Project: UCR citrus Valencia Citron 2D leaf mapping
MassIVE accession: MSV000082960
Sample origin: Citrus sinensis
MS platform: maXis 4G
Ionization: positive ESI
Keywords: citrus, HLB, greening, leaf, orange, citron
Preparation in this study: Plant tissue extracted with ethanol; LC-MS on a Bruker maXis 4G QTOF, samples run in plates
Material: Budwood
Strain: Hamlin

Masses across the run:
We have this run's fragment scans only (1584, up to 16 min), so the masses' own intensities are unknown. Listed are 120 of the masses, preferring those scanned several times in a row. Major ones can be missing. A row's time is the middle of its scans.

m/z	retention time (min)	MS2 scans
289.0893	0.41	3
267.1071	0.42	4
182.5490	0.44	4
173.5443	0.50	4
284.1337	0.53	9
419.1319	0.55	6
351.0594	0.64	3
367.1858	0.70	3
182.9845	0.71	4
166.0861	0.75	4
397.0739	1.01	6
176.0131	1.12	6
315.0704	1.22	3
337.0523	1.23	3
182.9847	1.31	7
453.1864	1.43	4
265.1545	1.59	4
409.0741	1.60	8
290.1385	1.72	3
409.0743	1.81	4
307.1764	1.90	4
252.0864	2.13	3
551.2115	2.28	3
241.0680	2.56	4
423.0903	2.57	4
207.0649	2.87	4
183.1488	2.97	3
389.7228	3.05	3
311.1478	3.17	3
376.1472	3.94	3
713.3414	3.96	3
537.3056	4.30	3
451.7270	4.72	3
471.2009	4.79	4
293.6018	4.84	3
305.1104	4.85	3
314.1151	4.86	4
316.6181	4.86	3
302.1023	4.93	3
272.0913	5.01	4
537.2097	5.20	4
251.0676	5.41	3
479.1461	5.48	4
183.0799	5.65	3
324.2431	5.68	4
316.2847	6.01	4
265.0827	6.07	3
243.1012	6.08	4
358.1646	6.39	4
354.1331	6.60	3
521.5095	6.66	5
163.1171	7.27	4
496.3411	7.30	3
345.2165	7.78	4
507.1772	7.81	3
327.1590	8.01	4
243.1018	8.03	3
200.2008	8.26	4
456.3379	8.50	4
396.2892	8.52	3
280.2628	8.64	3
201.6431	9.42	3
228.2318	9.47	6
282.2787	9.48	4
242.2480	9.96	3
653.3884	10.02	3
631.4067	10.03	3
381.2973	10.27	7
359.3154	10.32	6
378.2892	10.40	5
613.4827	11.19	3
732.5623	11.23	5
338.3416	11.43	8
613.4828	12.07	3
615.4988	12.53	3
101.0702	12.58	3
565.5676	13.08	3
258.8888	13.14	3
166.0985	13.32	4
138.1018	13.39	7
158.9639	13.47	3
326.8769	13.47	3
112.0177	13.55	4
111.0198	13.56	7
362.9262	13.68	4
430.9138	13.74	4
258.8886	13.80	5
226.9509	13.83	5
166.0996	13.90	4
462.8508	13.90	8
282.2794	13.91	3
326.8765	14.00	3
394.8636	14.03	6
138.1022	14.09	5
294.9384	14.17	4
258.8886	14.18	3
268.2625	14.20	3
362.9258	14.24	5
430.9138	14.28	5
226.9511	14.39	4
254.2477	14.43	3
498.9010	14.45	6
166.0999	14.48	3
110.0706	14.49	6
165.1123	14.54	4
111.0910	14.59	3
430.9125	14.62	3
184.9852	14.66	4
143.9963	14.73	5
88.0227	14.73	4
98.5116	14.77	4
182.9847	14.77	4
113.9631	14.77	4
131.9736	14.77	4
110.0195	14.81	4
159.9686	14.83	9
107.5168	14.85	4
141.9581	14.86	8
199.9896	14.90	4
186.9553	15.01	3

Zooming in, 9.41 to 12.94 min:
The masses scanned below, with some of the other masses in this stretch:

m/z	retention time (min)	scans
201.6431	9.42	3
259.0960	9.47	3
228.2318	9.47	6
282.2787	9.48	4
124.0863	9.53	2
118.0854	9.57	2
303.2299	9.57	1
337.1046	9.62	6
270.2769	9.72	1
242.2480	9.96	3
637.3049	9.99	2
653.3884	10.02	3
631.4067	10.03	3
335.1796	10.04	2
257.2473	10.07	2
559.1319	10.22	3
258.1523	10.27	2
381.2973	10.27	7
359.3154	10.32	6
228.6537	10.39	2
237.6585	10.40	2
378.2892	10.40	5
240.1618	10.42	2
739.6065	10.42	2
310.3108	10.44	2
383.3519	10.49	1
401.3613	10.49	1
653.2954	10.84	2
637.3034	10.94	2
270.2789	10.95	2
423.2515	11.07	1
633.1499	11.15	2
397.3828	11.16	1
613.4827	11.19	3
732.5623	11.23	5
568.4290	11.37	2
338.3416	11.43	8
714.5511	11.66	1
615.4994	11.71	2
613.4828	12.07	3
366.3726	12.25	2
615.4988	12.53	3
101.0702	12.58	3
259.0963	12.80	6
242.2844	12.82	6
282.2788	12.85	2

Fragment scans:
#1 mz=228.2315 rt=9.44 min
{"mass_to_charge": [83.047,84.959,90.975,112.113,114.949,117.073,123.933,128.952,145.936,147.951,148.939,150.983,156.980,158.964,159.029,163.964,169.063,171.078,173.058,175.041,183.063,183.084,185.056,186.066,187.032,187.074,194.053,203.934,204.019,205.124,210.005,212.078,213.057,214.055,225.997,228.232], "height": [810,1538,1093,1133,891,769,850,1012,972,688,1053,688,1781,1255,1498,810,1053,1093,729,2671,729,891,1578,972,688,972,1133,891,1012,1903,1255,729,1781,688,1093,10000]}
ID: Ion formula probably C14H30NO+. This scan alone may not settle the call. Some main peaks are unassigned, so the spectrum may be mixed.

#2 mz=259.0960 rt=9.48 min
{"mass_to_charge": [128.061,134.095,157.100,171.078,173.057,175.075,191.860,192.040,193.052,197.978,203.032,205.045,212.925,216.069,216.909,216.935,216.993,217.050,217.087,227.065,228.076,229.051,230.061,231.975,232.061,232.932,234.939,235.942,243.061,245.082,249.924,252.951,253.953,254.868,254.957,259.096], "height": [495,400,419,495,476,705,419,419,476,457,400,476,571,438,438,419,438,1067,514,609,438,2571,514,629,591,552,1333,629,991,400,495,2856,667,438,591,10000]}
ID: Ion formula probably C15H15O4+.

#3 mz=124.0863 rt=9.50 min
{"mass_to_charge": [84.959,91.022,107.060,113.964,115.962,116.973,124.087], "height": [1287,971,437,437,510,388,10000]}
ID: Ion formula C6H10N3+; adduct and structure open. This scan alone may not settle the call.

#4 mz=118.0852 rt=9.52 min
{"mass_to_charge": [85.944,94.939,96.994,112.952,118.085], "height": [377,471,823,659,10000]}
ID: Ion formula C5H12NO2+; adduct and structure open. This scan alone may not settle the call.

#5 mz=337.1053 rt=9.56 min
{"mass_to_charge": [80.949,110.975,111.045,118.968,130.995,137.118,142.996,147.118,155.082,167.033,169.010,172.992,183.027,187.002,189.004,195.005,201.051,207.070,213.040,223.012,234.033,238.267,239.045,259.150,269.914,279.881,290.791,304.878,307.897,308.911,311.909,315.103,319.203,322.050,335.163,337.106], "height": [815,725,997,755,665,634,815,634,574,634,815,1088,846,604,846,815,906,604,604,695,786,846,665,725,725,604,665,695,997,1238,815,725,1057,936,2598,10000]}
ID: By mass alone: 142.996 C5H3O5+, 111.045 C6H7O2+.

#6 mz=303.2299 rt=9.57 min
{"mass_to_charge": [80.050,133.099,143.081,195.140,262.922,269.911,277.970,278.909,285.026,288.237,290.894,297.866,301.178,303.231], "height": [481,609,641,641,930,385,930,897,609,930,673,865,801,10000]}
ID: Ion formula C18H32NaO2+; adduct and structure open. This ion alone may not settle the call.

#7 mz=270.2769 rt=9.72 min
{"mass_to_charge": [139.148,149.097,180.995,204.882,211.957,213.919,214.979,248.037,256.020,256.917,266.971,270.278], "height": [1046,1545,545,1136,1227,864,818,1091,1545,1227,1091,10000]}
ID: Ion formula probably C17H36NO+. This scan alone may not settle the call.

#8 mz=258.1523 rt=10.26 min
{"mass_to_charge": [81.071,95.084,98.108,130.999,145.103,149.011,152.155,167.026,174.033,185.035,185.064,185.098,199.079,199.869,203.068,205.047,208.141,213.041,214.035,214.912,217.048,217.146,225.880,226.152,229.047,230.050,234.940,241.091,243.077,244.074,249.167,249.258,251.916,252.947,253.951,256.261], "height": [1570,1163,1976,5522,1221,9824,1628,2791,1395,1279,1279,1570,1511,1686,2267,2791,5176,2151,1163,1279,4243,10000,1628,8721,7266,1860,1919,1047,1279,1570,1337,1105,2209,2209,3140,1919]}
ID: Precursor loses C3H9N to 199.079. By mass alone: 81.071 C6H9+.

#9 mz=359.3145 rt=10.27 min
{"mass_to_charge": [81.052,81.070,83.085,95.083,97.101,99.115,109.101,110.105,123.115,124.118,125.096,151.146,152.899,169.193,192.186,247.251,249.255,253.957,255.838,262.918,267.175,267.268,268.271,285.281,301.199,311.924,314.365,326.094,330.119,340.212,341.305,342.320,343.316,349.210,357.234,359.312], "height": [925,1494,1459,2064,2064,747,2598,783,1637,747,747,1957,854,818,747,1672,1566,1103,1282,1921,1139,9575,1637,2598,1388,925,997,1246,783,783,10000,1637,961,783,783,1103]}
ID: Ion formula C21H43O4+; adduct and structure open. Estimated probability 0.99.
Peak formulas, by exact mass:
- 359.312 = C21H43O4+ (precursor)
- 341.305 = C21H41O3+
- 267.268 = C18H35O+
- 249.255 = C18H33+
- 169.193 = C12H25+
- 125.096 = C8H13O+
- 123.115 = C9H15+
- 109.101 = C8H13+
- 97.101 = C7H13+
- 83.085 = C6H11+
- 81.070 = C6H9+

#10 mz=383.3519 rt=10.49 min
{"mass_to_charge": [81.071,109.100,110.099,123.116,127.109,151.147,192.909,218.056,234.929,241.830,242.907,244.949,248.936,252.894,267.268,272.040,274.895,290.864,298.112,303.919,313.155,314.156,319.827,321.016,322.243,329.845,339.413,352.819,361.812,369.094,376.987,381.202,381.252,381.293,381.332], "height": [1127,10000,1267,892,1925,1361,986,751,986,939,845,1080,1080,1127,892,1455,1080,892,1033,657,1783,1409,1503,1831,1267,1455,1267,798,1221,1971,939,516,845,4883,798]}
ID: Ion formula probably C24H47O3+. Some main peaks are unassigned, so the spectrum may be mixed.

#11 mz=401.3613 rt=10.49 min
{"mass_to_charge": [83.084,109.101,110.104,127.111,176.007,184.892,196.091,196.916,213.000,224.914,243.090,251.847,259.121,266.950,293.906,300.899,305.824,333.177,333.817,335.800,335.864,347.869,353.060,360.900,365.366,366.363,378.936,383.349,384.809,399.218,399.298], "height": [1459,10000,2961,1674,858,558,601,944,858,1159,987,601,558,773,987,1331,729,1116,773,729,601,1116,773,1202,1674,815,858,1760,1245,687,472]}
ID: Ion formula probably C24H49O4+. Estimated probability 0.83.
Peak formulas, by exact mass:
- 383.349 = C24H47O3+
- 127.111 = C8H15O+
- 109.101 = C8H13+
- 83.084 = C6H11+

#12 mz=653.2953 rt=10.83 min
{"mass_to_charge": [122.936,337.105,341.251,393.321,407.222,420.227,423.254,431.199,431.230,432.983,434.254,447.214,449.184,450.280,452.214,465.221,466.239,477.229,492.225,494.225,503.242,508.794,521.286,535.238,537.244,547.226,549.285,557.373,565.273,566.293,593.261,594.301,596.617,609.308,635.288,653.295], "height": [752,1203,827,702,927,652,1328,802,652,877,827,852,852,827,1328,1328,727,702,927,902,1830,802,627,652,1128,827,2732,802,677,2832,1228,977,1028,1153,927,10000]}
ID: Ion formula probably C37H41N4O7+. This scan alone may not settle the call. Estimated probability 0.75.
Peak formulas, by exact mass:
- 653.295 = C37H41N4O7+ (precursor)
- 635.288 = C37H39N4O6+
- 609.308 = C36H41N4O5+
- 593.261 = C36H37N2O6+
- 566.293 = C36H40NO5+
- 565.273 = C35H37N2O5+
- 547.226 = C34H31N2O5+
- 535.238 = C30H35N2O7+
- 492.225 = C31H30N3O3+
- 466.239 = C31H32NO3+
- 452.214 = C25H30N3O5+
- 450.280 = C32H36NO+

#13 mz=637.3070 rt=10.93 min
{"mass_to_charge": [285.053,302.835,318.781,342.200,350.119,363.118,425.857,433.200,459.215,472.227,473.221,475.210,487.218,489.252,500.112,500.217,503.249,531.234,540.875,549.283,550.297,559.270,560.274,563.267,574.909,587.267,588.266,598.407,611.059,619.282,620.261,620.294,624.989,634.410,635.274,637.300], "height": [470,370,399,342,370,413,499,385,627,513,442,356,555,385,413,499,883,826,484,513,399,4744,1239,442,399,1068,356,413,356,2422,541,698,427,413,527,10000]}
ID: Ion formula probably C37H41N4O6+. This scan alone may not settle the call. Estimated probability 0.80.
Possible structures for C37H40N4O6 [M+H]+ (probability):
- C=CC12C=C(C)C(O)(C=C3N=C(C=C4N=C(C=c5cc(C)c([nH]5)=C1)C(C)=C4C(=CCC=O)CC(=O)OC)C(CCC(=O)OC)=C3C)N2 7%
- C=CC12C=C(C=CCC=O)C(O)(C=C3N=C(C=C4N=C(C=c5cc(C)c([nH]5)=C1)C(C)=C4CCC(=O)OC)C(CCC(=O)OC)=C3C)N2 5%
- not listed 88%
Peak formulas, by exact mass:
- 637.300 = C37H41N4O6+ (precursor)
- 587.267 = C36H35N4O4+
- 563.267 = C34H35N4O4+
- 559.270 = C35H35N4O3+
- 550.297 = C36H40NO4+
- 549.283 = C34H37N4O3+
- 503.249 = C30H35N2O5+
- 472.227 = C33H30NO2+
- 350.119 = C24H16NO2+
- 342.200 = C16H28N3O5+

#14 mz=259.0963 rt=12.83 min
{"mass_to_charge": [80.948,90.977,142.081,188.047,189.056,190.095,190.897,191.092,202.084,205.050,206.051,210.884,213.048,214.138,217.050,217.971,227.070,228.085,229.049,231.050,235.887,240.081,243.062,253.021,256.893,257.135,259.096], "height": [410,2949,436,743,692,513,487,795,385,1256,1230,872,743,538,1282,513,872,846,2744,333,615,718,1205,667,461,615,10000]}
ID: Ion formula probably C15H15O4+.

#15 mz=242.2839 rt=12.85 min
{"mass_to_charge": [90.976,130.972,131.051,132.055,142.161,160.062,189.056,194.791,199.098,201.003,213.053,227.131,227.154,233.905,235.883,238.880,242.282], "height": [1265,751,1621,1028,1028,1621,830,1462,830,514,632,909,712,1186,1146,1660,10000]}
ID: Ion formula probably C16H36N+. Some main peaks are unassigned, so the spectrum may be mixed.

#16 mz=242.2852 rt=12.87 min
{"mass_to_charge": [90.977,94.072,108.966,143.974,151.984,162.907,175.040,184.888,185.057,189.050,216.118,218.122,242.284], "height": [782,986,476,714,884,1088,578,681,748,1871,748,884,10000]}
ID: Ion formula probably C16H36N+. This scan alone may not settle the call.

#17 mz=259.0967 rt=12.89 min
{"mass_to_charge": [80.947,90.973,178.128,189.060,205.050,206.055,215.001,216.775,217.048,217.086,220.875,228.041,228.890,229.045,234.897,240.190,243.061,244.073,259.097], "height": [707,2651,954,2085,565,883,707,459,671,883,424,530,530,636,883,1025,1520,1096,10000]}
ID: Ion formula C15H15O4+; adduct and structure open. This scan alone may not settle the call.

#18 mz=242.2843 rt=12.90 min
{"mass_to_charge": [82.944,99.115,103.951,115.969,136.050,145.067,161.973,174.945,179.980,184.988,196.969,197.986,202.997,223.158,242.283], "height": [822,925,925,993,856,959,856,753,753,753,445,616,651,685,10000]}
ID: Ion formula probably C16H36N+.

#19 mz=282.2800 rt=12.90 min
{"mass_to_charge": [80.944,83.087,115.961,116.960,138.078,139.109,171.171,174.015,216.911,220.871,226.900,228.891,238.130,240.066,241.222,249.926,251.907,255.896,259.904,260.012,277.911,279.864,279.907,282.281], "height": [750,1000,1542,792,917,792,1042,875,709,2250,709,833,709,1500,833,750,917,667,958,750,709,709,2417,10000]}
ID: Ion formula probably C18H36NO+. This scan alone may not settle the call.

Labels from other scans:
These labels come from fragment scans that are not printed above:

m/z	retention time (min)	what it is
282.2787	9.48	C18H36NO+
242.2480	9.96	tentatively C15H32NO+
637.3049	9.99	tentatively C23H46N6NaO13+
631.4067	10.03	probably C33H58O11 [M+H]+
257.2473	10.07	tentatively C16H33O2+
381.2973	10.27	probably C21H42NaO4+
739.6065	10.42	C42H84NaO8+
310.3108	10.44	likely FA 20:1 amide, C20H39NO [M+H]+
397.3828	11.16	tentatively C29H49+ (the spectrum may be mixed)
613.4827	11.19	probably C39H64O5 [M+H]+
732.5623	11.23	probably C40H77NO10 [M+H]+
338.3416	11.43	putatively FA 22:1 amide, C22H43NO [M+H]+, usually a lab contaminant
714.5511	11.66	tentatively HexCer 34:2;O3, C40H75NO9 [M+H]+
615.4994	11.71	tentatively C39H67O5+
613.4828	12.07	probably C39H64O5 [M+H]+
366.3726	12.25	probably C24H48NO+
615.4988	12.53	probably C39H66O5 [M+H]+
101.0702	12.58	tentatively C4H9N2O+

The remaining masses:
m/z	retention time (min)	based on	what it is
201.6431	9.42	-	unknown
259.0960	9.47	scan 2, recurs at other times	tentatively C15H15O4+ (perhaps background, or a peak's tail)
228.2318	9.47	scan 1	tentatively C14H30NO+ (the spectrum may be mixed)
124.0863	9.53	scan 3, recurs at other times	probably C6H10N3+ (perhaps background, or a peak's tail)
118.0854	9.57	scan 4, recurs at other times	probably C5H12NO2+ (perhaps background, or a peak's tail)
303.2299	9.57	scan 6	probably C18H32NaO2+
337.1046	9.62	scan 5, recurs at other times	unknown (perhaps background, or a peak's tail)
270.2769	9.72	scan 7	tentatively C17H36NO+
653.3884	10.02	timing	probably [M+Na]+ of the molecule that gives 631.4067 (C33H58O11)
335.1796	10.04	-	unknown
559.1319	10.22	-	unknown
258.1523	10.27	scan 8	unknown
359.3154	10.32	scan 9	C21H43O4+
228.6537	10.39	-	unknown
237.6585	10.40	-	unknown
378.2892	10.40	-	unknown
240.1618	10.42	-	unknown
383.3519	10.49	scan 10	tentatively C24H47O3+ (the spectrum may be mixed)
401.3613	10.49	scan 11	tentatively C24H49O4+
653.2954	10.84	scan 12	tentatively C37H41N4O7+
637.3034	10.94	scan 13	tentatively C37H41N4O6+
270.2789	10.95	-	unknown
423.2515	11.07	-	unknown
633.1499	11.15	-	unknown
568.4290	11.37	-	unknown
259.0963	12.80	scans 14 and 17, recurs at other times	tentatively C15H15O4+ (perhaps background, or a peak's tail)
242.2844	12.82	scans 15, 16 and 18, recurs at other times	tentatively C16H36N+ (the spectrum may be mixed) (perhaps background, or a peak's tail)
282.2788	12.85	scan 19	tentatively C18H36NO+

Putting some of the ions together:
- At 10.03 min, 2 masses probably come from one molecule, C33H58O11: 631.4067 [M+H]+ and 653.3884 [M+Na]+.